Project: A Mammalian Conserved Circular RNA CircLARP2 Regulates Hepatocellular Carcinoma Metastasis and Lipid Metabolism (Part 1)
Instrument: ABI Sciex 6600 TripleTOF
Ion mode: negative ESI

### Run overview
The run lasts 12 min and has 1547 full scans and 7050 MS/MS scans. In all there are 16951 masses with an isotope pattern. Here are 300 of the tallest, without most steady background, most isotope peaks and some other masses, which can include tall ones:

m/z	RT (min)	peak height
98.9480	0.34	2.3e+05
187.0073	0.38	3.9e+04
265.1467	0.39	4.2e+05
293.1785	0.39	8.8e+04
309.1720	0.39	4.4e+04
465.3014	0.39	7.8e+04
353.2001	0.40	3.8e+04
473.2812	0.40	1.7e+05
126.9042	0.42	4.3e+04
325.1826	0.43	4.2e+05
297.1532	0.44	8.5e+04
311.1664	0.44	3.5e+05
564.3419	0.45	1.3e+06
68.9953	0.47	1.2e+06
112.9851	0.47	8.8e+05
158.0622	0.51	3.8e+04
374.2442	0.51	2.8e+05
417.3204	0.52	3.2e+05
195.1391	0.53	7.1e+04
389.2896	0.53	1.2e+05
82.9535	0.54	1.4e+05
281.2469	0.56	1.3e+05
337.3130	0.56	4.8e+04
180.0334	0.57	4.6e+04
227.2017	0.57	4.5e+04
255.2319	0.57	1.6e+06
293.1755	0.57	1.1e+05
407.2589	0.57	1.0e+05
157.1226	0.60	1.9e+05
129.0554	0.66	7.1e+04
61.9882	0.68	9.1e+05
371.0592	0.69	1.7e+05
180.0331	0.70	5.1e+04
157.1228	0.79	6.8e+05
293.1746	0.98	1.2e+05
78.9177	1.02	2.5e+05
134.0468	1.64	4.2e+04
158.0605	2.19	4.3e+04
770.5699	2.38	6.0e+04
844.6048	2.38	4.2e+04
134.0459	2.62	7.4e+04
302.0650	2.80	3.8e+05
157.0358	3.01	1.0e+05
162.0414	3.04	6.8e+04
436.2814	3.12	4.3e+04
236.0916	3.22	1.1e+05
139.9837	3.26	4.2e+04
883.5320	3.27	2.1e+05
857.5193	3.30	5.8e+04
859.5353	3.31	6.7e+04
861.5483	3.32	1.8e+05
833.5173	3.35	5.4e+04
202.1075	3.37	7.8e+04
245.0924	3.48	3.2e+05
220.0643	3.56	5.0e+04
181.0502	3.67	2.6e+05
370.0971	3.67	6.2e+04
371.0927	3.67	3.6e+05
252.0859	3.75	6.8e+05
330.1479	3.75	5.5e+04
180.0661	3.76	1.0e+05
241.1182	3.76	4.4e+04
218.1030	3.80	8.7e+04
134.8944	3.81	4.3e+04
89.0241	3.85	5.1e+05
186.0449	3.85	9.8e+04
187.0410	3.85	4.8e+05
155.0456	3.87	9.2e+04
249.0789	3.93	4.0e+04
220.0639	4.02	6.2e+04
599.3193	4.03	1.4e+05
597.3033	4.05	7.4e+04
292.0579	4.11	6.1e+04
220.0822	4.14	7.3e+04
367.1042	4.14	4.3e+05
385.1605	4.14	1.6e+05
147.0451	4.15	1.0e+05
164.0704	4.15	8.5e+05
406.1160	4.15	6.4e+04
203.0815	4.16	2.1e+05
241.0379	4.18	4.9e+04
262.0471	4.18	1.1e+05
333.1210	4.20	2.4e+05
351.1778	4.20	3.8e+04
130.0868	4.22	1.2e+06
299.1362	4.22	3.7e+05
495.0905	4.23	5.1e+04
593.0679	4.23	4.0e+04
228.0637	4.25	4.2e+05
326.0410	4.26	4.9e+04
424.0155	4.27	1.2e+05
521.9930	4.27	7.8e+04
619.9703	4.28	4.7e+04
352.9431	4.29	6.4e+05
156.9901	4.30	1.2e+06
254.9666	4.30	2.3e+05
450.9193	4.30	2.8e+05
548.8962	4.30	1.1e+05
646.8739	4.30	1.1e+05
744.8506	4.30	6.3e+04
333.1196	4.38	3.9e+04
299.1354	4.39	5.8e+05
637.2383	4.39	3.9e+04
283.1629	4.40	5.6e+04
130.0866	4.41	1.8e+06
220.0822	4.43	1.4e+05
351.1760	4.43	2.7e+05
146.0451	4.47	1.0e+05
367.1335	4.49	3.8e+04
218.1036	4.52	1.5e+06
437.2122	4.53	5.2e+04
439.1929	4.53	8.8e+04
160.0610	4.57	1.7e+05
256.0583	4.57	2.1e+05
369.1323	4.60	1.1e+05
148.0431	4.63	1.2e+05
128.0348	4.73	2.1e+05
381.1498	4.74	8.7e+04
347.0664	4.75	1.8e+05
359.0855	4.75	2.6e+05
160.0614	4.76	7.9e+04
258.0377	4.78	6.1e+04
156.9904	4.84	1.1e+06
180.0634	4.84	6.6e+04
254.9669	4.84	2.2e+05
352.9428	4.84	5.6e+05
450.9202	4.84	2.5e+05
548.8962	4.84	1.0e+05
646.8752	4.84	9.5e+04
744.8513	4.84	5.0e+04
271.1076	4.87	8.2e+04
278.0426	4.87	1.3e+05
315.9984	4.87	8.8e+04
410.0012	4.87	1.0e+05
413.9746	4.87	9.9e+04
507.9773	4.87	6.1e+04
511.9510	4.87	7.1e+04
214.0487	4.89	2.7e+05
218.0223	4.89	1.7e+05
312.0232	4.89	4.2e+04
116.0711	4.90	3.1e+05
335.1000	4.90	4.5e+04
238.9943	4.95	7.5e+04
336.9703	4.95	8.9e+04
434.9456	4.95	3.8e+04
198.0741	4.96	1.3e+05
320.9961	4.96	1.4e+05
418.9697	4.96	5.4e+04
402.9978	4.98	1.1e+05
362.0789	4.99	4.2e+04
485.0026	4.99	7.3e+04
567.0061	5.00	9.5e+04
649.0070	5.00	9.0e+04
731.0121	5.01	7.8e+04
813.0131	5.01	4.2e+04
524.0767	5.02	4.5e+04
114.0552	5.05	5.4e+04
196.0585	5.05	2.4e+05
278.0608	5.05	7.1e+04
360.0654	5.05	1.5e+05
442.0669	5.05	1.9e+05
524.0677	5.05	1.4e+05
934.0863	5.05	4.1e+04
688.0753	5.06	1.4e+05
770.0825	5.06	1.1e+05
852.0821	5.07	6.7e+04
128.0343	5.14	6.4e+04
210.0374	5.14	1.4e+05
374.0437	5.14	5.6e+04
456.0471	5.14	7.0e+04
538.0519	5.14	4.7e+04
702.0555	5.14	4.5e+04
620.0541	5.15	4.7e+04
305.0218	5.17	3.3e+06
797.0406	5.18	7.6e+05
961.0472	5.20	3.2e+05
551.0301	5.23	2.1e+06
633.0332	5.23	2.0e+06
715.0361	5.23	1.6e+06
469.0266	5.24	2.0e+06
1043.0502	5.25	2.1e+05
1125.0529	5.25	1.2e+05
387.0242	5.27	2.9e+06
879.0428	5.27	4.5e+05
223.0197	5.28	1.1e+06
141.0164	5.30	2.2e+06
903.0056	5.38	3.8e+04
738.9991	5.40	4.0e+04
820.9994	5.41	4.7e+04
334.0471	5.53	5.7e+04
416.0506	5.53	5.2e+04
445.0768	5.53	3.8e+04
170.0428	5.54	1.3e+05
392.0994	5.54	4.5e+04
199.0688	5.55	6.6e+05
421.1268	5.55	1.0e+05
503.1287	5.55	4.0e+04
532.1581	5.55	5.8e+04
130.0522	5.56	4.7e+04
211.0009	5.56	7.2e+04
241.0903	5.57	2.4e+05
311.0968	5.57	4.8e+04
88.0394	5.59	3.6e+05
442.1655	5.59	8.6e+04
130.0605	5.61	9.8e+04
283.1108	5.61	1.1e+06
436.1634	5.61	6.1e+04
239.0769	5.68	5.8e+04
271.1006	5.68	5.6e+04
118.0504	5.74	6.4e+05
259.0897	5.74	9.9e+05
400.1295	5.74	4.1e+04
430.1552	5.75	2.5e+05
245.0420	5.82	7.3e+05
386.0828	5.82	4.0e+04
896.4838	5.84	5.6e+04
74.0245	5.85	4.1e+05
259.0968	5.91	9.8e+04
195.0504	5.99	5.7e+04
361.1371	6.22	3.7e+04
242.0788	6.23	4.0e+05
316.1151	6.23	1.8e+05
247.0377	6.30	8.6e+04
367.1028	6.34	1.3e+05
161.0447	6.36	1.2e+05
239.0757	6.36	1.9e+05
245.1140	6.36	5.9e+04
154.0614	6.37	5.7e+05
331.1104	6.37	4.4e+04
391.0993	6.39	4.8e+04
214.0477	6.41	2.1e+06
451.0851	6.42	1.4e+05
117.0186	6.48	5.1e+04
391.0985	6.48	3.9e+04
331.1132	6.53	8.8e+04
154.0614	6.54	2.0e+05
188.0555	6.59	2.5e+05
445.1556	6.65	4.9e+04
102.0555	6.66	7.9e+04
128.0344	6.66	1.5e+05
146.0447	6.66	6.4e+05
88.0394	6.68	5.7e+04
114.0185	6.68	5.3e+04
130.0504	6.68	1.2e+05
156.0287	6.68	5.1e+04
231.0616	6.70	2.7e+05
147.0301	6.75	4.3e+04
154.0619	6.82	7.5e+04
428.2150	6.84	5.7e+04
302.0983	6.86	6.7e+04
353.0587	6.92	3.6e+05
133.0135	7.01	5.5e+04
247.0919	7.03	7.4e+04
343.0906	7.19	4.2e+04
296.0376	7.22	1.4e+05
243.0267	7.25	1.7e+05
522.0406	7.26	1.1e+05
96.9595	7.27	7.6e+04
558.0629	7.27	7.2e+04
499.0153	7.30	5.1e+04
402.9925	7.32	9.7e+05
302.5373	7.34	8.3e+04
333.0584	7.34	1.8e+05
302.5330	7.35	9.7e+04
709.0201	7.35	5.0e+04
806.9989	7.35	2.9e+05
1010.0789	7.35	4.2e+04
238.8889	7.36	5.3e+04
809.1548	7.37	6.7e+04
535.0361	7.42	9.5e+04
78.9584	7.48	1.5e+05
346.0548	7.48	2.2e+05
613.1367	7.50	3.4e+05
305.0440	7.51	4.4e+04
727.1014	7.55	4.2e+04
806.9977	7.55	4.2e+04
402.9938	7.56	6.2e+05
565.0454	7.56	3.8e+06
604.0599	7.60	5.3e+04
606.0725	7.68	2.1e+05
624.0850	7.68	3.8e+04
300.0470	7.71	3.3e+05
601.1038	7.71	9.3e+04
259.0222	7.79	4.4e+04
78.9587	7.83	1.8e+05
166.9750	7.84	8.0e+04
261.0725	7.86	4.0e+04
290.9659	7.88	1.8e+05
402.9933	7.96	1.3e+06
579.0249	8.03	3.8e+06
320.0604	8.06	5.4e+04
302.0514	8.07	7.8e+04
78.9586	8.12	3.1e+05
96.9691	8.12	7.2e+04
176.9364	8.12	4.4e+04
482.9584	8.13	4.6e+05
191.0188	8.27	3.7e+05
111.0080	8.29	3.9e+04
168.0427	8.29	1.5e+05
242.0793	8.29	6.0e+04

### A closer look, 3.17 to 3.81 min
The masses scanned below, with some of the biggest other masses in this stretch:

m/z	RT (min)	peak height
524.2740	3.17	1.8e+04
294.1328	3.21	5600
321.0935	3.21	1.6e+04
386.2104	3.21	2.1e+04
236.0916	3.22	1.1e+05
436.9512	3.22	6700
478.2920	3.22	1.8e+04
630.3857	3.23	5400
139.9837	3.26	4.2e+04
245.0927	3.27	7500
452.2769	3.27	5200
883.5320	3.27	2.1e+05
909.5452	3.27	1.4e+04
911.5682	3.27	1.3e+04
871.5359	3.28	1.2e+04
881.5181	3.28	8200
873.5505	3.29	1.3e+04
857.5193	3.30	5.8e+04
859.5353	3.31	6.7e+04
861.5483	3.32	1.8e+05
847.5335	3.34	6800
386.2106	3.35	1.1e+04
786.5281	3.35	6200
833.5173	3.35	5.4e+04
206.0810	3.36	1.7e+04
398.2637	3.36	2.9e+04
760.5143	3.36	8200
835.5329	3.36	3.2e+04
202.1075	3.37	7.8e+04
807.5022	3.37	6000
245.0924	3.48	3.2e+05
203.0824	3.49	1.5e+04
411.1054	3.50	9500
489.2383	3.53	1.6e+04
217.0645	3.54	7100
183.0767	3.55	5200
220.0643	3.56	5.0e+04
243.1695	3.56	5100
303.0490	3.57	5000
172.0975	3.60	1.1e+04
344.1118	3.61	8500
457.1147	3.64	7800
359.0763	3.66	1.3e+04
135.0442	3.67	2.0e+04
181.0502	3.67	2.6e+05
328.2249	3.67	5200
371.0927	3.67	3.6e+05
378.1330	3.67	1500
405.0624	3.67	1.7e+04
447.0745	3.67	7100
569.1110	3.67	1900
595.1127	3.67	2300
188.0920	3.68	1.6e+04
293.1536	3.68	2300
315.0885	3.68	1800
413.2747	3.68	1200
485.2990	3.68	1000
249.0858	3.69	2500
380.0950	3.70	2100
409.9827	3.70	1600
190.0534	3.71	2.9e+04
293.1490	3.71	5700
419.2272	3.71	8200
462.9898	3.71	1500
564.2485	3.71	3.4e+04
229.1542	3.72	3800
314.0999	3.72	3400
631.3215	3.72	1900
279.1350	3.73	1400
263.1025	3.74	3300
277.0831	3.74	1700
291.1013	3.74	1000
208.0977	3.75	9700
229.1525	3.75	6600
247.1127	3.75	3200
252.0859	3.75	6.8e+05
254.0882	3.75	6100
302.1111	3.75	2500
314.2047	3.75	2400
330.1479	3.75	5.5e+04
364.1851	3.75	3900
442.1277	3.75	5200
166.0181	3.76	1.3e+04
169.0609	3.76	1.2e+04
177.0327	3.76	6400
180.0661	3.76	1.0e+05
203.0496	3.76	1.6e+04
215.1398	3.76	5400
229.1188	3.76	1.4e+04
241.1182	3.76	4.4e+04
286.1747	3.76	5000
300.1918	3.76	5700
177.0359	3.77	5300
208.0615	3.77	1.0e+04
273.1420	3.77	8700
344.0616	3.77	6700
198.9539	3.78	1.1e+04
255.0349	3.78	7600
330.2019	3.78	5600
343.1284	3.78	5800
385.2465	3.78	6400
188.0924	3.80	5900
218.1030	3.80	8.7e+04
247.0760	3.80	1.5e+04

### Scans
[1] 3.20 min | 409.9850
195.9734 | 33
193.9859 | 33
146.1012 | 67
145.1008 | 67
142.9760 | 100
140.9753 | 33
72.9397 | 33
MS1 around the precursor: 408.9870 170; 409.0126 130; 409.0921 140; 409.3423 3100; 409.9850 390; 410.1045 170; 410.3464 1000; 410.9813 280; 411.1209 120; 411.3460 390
Likely inorganic or metal-containing ion. The spectrum may be mixed.

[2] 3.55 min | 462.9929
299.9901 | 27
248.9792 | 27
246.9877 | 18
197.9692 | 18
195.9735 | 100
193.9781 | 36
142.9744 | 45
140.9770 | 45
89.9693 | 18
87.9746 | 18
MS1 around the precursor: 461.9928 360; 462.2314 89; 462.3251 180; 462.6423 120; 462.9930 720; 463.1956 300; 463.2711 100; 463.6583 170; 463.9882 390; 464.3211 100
Likely inorganic or metal-containing ion. The spectrum may be mixed.

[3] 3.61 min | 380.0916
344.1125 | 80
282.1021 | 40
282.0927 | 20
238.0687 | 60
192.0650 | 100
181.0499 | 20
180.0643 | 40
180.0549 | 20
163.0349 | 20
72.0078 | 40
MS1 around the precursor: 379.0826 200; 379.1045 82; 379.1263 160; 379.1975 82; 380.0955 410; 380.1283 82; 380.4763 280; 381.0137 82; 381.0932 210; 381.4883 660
Ion formula probably C18H19ClNO6-. Another ion of the same compound would help confirm this.
Annotated peaks: 72.0078 = C2H2NO2-; 181.0499 = C9H9O4-; 192.0650 = C10H10NO3-; 282.0927 = C14H17ClNO3- loss of C4H2O3; 344.1125 = C18H18NO6- loss of HCl

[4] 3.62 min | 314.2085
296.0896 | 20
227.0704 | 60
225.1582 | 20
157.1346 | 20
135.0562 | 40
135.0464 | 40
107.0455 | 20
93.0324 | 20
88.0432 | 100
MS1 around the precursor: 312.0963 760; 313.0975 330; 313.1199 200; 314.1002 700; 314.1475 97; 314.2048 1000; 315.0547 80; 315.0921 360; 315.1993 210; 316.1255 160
Ion formula probably C15H28N3O4-. This scan alone may not settle the call. Some main peaks are unassigned, so the spectrum may be mixed.

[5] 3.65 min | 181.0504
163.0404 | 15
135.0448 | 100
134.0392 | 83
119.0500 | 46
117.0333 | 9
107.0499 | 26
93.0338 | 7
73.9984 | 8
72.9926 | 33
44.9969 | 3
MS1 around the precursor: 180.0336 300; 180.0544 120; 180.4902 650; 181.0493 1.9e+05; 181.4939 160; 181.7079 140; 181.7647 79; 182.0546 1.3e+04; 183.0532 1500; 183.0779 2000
[M-H]- of Hydroxyphenyllactic acid (C9H10O4); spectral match. c1cc(O)ccc1CC(O)C(=O)O. Compound class: Phenylpropanoic acids.
Annotated peaks: 72.9926 = C2HO3-; 93.0338 = C6H5O- (*c1ccc(O)cc1); 107.0499 = C7H7O- (*Cc1ccc(O)cc1); 117.0333 = C8H5O- loss of CH2O2 + H2O; 119.0500 = C8H7O- loss of CH2O3; 135.0448 = C8H7O2- loss of CH2O2; 163.0404 = C9H7O3- loss of H2O

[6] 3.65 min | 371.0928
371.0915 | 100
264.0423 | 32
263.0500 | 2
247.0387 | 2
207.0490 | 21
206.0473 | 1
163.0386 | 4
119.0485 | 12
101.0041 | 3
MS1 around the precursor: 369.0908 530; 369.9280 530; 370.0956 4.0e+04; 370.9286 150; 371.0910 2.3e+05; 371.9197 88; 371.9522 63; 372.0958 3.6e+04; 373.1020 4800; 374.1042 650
Not annotated.

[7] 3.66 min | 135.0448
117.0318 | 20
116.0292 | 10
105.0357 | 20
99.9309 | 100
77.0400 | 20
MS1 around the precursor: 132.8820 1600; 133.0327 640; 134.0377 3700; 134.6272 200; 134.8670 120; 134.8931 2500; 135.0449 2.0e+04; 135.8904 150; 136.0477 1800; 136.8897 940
Elutes with scan 5, which has this ion among its fragments, so it may be a piece broken off in the ion source. Without that clue: Ion formula probably C8H7O2-.

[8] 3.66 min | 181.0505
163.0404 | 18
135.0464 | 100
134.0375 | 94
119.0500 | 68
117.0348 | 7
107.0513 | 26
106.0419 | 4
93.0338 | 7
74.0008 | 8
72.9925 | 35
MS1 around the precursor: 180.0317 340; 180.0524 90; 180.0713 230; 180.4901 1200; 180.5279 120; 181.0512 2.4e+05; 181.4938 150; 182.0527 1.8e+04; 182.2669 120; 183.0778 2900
C9H10O4, seen as [M-H]-. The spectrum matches Hydroxyphenyllactic acid, c1(O)ccc(CC(O)C(=O)O)cc1 (MSI level 2).
Annotated peaks: 72.9925 = C2HO3-; 93.0338 = C6H5O- (*c1ccc(O)cc1); 107.0513 = C7H7O- (*Cc1ccc(O)cc1); 117.0348 = C8H5O- loss of CH2O2 + H2O; 119.0500 = C8H7O- loss of CH2O3; 135.0464 = C8H7O2- loss of CH2O2; 163.0404 = C9H7O3- loss of H2O

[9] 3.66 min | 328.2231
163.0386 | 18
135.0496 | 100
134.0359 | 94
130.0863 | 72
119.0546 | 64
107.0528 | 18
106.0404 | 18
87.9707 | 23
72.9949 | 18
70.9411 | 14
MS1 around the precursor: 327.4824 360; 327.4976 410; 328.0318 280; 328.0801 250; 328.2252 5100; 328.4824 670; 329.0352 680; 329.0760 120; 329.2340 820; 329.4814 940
The ion is C16H30N3O4-. This scan alone may not settle the call. Some main peaks are unassigned, so the spectrum may be mixed.

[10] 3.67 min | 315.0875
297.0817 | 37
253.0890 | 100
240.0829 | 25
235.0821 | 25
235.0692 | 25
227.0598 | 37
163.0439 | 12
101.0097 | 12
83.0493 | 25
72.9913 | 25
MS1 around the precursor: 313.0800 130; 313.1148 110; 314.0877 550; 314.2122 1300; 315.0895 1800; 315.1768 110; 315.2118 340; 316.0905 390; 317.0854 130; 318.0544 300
Ion formula probably C17H15O6-. This scan alone may not settle the call. Some main peaks are unassigned, so the spectrum may be mixed.

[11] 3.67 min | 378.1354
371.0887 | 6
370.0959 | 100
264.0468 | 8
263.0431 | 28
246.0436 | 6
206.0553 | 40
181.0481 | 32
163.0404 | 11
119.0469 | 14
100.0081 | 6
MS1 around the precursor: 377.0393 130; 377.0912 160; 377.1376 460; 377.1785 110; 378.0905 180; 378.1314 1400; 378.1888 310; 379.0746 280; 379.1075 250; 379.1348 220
Ion formula probably C22H20NO5-. This scan alone may not settle the call. Some main peaks are unassigned, so the spectrum may be mixed.

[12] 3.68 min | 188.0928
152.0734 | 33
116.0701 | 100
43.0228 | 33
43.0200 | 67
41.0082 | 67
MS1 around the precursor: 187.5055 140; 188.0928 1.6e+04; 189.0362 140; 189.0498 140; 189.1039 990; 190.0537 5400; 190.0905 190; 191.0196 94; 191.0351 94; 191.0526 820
The ion is C8H14NO4-. This scan alone may not settle the call. Some main peaks are unassigned, so the spectrum may be mixed.

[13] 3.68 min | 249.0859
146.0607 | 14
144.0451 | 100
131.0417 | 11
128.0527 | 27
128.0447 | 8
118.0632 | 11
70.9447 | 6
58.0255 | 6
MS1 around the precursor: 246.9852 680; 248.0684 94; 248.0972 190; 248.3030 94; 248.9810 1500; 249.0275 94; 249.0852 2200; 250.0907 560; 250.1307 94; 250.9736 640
[M-H]- of C12H14N2O4, probably 2-acetamido-4-(2-aminophenyl)-4-oxobutanoic acid, CC(=O)NC(CC(=O)c1ccccc1N)C(=O)O. This scan alone may not settle the call.
Annotated peaks: 144.0451 = C9H6NO-; 146.0607 = C9H8NO-
Chance of each structure for C12H14N2O4 [M-H]-: 2-acetamido-4-(2-aminophenyl)-4-oxobutanoic acid, CC(=O)NC(CC(=O)c1ccccc1N)C(=O)O 0.77; not listed 0.23

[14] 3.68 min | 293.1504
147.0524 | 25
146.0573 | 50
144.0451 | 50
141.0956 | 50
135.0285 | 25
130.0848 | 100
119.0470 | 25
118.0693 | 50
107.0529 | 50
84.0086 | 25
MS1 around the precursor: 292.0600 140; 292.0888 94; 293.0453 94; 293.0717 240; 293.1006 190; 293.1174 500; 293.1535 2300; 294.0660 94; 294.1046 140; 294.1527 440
Ion formula probably C15H21N2O4-. This scan alone may not settle the call. Some main peaks are unassigned, so the spectrum may be mixed.

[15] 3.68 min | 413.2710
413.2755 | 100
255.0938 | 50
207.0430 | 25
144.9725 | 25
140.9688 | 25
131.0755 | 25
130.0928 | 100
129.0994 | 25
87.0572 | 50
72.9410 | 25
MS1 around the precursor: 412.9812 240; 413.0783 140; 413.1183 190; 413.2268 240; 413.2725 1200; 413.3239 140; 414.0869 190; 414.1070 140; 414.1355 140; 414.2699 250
Small ions: 87.0572 C3H7N2O-.

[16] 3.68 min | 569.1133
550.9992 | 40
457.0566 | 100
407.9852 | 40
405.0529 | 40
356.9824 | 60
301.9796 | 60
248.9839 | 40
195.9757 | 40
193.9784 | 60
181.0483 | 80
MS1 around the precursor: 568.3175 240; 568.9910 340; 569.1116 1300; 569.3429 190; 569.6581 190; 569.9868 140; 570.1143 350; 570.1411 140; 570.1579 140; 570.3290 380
Likely inorganic or metal-containing ion.

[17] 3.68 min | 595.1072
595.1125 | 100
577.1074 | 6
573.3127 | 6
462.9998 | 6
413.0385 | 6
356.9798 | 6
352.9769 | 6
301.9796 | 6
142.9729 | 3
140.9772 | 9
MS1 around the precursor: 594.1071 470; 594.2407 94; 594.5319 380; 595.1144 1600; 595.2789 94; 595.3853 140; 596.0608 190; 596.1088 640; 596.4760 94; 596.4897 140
Ion formula probably C29H23O14-. Another ion of the same compound would help confirm this.

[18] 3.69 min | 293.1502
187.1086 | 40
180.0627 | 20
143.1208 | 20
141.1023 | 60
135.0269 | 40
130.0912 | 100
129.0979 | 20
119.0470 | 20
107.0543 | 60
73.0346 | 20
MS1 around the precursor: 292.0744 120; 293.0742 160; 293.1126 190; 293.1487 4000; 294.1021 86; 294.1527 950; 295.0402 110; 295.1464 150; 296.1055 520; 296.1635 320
Ion formula probably C15H21N2O4-. This scan alone may not settle the call. Some main peaks are unassigned, so the spectrum may be mixed.

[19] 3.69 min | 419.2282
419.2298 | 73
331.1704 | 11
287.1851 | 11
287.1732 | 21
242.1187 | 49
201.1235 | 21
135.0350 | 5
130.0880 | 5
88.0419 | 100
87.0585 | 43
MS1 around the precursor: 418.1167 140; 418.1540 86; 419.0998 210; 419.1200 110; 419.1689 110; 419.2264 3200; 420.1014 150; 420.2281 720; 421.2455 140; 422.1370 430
Ion C21H31N4O5-, likely [M-H]- of C21H32N4O5; structure open.

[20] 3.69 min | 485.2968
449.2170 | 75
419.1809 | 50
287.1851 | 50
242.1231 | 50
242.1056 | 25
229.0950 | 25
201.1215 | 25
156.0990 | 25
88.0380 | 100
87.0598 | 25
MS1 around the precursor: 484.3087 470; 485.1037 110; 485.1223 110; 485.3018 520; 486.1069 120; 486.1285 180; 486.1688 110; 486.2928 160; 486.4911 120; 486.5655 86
Unassigned.

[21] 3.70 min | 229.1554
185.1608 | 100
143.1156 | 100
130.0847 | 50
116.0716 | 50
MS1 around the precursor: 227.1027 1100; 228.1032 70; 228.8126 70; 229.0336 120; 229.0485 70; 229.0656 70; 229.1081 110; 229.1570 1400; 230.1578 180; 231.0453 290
Ion formula probably C11H21N2O3-. Some main peaks are unassigned, so the spectrum may be mixed.

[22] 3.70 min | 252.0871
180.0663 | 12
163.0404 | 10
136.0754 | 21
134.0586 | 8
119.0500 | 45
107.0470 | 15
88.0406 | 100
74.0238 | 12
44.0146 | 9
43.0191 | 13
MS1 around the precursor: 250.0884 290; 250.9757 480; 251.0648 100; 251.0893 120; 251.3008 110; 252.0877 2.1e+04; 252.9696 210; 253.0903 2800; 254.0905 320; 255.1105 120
Tentative: N-Lactoyl-tyrosine (N-Lac-Tyr) (C12H15NO5, [M-H]-), C(C)(O)C(O)=NC(Cc1ccc(O)cc1)C(=O)O, or a close isomer. Class: Organic acids and derivatives / Carboxylic acids and derivatives.
Annotated peaks: 74.0238 = C2H4NO2-; 88.0406 = C3H6NO2-; 119.0500 = C8H7O-; 136.0754 = C8H10NO-; 163.0404 = C9H7O3- loss of C3H7NO2; 180.0663 = C9H10NO3- loss of C3H4O2

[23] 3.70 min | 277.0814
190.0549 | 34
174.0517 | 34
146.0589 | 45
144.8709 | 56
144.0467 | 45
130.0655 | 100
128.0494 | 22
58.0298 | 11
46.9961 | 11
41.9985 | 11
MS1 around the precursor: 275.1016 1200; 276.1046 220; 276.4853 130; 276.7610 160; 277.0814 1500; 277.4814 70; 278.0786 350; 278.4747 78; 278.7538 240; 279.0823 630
Ion C13H13N2O5-, likely [M-H]- of C13H14N2O5; structure open. This scan alone may not settle the call.
Annotated peaks: 41.9985 = CNO-; 58.0298 = C2H4NO-; 128.0494 = C9H6N-; 130.0655 = C9H8N-; 144.0467 = C9H6NO-
Chance of each structure for C13H14N2O5 [M-H]-: 2-acetamido-4-(2-formamidophenyl)-4-oxobutanoic acid, CC(=O)NC(CC(=O)c1ccccc1NC=O)C(=O)O (in silico) 0.05; CC(=O)NC(CC1(O)C(=O)Nc2ccccc21)C(=O)O (in silico) 0.04; CC(=O)N1C(C(=O)O)CC2(O)c3ccccc3NC12O 0.03; not listed 0.88

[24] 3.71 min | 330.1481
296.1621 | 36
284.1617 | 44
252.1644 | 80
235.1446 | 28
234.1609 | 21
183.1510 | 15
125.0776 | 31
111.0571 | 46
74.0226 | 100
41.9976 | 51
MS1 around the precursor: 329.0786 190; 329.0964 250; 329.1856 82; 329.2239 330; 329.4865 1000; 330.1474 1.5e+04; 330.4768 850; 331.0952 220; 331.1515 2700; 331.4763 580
Ion C14H24N3O4S-, likely [M-H]- of C14H25N3O4S; structure open.
Annotated peaks: 41.9976 = CNO-; 111.0571 = C5H7N2O-; 183.1510 = C10H19N2O-; 234.1609 = C13H20N3O- loss of CH4O3S; 235.1446 = C13H19N2O2- loss of CH5NO2S; 284.1617 = C13H22N3O4- loss of CH2S; 296.1621 = C14H22N3O4- loss of H2S

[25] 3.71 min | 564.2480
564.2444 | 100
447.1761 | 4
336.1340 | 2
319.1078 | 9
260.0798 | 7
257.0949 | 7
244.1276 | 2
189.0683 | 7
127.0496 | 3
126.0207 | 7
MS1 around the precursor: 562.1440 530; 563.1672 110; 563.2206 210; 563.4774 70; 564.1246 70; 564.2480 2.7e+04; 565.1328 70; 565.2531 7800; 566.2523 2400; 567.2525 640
Small ions: 126.0207 C5H4NO3-.

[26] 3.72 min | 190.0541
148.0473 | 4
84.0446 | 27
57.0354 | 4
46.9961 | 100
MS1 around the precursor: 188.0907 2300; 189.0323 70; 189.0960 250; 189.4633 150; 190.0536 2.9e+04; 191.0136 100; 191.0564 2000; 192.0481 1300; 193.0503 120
C7H13NO3S, seen as [M-H]-. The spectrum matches N-acetyl-dl-methionine, CSCCC(NC(C)=O)C(=O)O (MSI level 2). Class: Organic acids and derivatives / Carboxylic acids and derivatives.
Annotated peaks: 46.9961 = CH3S-; 57.0354 = C3H5O-; 84.0446 = C4H6NO-

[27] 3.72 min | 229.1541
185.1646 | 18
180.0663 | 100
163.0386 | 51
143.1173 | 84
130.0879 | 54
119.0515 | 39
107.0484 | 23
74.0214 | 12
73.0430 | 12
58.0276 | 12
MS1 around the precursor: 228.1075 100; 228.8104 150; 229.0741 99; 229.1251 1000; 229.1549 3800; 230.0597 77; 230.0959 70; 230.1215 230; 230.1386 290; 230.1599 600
Losses from the precursor: CO2 to 185.1646.

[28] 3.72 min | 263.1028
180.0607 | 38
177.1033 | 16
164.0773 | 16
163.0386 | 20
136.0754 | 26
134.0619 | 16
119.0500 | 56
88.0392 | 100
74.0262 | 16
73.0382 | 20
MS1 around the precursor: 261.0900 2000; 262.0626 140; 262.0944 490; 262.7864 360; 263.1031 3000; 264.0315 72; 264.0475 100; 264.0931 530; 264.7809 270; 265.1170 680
Ion C13H15N2O4-, likely [M-H]- of C13H16N2O4; structure open. Class: Carboxylic acids and derivatives.
Annotated peaks: 88.0392 = C3H6NO2-; 119.0500 = C8H7O-; 134.0619 = C8H8NO-; 136.0754 = C8H10NO-; 163.0386 = C9H7O3-; 177.1033 = C10H13N2O- loss of C3H2O3

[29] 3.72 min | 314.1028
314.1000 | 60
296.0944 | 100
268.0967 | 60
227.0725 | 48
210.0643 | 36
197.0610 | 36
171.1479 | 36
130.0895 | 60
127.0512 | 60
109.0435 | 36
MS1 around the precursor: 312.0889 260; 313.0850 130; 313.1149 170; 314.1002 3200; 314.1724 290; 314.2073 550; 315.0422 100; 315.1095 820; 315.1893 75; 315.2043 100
Ion formula probably C17H16NO5-. Some main peaks are unassigned, so the spectrum may be mixed.

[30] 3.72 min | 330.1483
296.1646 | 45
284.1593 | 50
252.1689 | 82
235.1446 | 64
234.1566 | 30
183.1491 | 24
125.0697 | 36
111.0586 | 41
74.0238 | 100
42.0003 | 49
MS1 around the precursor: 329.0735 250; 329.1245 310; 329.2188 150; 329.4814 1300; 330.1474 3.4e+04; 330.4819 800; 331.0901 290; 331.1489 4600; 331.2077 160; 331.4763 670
Ion C14H24N3O4S-, likely [M-H]- of C14H25N3O4S; structure open.
Annotated peaks: 74.0238 = C2H4NO2-; 183.1491 = C10H19N2O-; 235.1446 = C13H19N2O2- loss of CH5NO2S; 284.1593 = C13H22N3O4- loss of CH2S

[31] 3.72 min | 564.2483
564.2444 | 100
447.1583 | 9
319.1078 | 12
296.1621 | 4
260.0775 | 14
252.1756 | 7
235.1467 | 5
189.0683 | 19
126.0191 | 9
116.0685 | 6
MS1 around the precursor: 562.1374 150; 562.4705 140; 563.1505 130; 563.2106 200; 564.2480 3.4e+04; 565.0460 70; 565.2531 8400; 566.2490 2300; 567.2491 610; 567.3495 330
Level 4: C27H31FN9O4-.
Annotated peaks: 126.0191 = C5H4NO3-; 447.1583 = C23H20FN6O3-; 564.2444 = C27H31FN9O4- (precursor)

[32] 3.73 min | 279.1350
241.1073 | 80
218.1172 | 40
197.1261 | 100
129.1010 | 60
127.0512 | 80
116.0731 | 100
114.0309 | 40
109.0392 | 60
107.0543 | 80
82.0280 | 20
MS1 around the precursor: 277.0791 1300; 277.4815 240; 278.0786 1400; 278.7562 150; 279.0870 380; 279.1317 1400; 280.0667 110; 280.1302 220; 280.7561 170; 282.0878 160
The ion is C14H19N2O4-. This scan alone may not settle the call.

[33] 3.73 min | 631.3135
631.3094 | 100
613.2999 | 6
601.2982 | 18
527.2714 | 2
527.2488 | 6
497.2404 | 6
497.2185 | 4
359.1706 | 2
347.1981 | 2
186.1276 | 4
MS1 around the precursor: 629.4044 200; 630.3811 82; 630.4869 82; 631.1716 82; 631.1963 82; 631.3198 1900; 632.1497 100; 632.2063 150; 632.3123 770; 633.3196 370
Losses from the precursor: H2O to 613.2999. Tentative formulas, best first: C35H43N4O7- 0.16.

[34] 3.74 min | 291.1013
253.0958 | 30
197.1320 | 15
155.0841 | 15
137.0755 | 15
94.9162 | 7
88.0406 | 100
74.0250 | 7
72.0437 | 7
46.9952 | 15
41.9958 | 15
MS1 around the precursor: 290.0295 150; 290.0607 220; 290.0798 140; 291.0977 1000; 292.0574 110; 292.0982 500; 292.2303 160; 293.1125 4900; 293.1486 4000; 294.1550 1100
Small ions: 88.0406 C3H6NO2-, 74.0250 C2H4NO2-.

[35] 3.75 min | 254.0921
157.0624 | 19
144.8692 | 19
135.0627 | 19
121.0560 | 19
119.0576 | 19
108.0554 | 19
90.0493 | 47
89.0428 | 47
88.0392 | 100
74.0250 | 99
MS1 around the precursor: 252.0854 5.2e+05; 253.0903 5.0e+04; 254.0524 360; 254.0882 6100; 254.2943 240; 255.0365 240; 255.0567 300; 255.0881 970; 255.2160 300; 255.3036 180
Small ions: 88.0392 C3H6NO2-, 74.0250 C2H4NO2-. Often a marker: 74.0250 (glycinate); isomers are possible.

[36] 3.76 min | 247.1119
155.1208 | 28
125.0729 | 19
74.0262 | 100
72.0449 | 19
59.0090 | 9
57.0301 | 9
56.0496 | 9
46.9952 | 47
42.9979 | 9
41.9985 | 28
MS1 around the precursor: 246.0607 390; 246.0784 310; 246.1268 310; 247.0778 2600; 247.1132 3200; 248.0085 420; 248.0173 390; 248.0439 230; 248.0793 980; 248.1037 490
Small ions: 125.0729 C6H9N2O-, 72.0449 C3H6NO-, 56.0496 C3H6N-. The spectrum may be mixed.

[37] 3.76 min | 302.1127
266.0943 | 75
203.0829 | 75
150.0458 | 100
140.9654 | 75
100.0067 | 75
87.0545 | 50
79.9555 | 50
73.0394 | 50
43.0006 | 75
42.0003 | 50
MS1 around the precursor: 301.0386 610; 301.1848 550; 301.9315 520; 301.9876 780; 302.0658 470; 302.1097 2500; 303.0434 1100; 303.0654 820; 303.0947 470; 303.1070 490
Small ions: 73.0394 C2H5N2O-.

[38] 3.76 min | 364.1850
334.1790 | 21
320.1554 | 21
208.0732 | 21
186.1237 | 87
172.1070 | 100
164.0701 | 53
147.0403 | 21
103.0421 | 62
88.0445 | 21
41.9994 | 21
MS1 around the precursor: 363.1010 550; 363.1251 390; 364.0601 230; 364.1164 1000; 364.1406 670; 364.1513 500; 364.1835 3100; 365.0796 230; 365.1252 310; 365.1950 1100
Not annotated.

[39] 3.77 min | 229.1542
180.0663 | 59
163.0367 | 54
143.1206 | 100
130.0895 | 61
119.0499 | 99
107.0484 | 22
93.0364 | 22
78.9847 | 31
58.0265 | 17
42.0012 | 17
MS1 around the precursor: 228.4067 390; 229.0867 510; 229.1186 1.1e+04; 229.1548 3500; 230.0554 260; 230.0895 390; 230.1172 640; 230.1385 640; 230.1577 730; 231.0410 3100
Unknown. The spectrum may be mixed.

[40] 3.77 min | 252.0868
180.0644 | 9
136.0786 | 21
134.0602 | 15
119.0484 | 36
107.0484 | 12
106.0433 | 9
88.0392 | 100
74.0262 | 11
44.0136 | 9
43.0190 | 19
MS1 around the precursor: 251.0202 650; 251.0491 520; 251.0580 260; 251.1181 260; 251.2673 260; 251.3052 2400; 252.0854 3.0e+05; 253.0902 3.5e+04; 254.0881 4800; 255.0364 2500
[M-H]- of C12H15NO5, probably N-Lactoyl-tyrosine (N-Lac-Tyr), CC(O)C(=O)NC(Cc1ccc(O)cc1)C(=O)O. Class: Carboxylic acids and derivatives.
Annotated peaks: 43.0190 = C2H3O-; 44.0136 = CH2NO-; 74.0262 = C2H4NO2- glycinate; 88.0392 = C3H6NO2-; 134.0602 = C8H8NO-
Chance of each structure for C12H15NO5 [M-H]-: N-Lactoyl-tyrosine (N-Lac-Tyr), CC(O)C(=O)NC(Cc1ccc(O)cc1)C(=O)O 0.77; not listed 0.23

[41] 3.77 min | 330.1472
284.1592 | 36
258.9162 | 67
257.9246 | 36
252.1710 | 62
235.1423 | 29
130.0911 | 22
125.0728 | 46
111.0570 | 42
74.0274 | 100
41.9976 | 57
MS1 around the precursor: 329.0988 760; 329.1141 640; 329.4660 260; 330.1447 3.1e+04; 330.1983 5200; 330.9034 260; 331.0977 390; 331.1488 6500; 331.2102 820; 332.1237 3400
Ion C14H24N3O4S-, likely [M-H]- of C14H25N3O4S; structure open.
Annotated peaks: 41.9976 = CNO-; 111.0570 = C5H7N2O-; 125.0728 = C6H9N2O-; 252.1710 = C13H22N3O2- loss of CH2O2S; 284.1592 = C13H22N3O4- loss of CH2S

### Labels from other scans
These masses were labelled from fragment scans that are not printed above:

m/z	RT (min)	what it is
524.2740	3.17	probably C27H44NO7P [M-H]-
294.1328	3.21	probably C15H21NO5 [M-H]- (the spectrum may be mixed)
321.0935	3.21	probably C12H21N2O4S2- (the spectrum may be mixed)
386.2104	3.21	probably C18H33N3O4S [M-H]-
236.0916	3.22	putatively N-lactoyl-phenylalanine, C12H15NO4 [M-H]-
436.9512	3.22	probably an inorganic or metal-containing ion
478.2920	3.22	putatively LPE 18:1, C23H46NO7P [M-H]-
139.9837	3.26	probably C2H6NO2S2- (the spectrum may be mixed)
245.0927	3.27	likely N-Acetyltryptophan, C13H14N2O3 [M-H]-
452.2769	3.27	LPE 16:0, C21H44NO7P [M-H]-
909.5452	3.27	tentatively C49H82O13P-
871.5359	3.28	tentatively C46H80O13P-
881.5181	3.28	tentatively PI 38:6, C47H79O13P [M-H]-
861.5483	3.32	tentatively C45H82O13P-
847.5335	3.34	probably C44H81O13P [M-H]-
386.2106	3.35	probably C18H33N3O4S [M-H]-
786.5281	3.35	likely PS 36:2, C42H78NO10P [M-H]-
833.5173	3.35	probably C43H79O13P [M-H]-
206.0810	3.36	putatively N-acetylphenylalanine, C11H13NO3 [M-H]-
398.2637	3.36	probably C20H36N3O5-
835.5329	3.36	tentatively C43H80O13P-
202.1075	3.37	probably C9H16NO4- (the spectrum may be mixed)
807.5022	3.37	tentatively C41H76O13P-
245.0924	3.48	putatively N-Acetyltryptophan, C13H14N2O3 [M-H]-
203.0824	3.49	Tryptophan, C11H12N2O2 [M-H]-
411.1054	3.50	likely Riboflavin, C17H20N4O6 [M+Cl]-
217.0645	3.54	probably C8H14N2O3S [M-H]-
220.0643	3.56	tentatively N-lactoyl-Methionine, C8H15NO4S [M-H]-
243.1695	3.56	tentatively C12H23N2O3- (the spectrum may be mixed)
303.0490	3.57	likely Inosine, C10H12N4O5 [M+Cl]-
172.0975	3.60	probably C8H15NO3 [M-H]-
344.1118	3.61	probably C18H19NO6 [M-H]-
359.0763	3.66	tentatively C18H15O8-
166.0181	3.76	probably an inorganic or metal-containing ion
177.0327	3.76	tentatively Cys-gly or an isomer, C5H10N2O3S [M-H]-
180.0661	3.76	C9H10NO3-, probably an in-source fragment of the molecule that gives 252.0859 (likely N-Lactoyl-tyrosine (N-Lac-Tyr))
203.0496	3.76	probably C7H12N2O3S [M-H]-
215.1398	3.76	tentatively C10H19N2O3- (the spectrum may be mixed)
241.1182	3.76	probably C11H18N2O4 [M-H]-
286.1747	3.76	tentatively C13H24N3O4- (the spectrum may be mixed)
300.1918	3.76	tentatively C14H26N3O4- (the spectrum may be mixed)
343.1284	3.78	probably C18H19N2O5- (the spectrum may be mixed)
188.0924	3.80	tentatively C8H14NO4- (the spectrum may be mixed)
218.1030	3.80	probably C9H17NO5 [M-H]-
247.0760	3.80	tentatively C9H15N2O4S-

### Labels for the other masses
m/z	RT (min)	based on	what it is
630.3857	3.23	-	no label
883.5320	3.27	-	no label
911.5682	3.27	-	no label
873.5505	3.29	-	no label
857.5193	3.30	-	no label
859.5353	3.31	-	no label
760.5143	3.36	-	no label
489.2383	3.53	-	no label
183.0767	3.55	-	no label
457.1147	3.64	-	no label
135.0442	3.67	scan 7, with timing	C8H7O2-, probably an in-source fragment of the molecule that gives 181.0502 (putatively Hydroxyphenyllactic acid)
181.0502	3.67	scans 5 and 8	putatively Hydroxyphenyllactic acid, C9H10O4 [M-H]-
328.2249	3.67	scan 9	probably C16H30N3O4- (the spectrum may be mixed)
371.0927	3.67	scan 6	no label
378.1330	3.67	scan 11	tentatively C22H20NO5- (the spectrum may be mixed)
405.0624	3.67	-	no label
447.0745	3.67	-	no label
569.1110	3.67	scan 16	probably an inorganic or metal-containing ion
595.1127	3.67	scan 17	tentatively C29H23O14-
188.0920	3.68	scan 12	probably C8H14NO4- (the spectrum may be mixed)
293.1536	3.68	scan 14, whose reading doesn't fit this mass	no label
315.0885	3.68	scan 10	tentatively C17H15O6- (the spectrum may be mixed)
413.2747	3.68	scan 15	no label
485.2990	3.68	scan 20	no label
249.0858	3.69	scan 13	likely 2-acetamido-4-(2-aminophenyl)-4-oxobutanoic acid, C12H14N2O4 [M-H]-
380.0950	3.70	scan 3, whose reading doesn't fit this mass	no label
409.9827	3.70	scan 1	probably an inorganic or metal-containing ion
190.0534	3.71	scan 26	putatively N-acetyl-dl-methionine, C7H13NO3S [M-H]-
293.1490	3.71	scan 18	tentatively C15H21N2O4- (the spectrum may be mixed)
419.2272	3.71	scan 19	probably C21H32N4O5 [M-H]-
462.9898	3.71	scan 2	probably an inorganic or metal-containing ion
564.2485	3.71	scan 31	C27H31FN9O4-
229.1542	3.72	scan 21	tentatively C11H21N2O3- (the spectrum may be mixed)
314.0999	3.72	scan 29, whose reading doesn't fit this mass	no label
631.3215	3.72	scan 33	no label
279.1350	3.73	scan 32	probably C14H19N2O4-
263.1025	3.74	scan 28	probably C13H16N2O4 [M-H]-
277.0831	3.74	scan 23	probably C13H14N2O5 [M-H]-
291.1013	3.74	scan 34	no label
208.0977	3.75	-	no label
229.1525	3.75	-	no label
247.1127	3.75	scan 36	no label
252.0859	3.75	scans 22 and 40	likely N-Lactoyl-tyrosine (N-Lac-Tyr), C12H15NO5 [M-H]-
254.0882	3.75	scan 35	no label
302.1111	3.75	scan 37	no label
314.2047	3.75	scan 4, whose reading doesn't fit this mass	no label
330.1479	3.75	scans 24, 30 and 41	probably C14H25N3O4S [M-H]-
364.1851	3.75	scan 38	no label
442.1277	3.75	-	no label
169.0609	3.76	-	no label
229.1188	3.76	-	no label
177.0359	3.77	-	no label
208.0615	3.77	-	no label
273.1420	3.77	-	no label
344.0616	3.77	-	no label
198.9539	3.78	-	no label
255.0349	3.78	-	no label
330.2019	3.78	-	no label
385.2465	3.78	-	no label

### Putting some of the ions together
- At 3.67 min, 2 masses probably come from one molecule, putatively Hydroxyphenyllactic acid (C9H10O4): 181.0502 [M-H]- and 135.0442 fragment.
- At 3.75 min, 2 masses probably come from one molecule, likely N-Lactoyl-tyrosine (N-Lac-Tyr) (C12H15NO5): 252.0859 [M-H]- and 180.0661 fragment.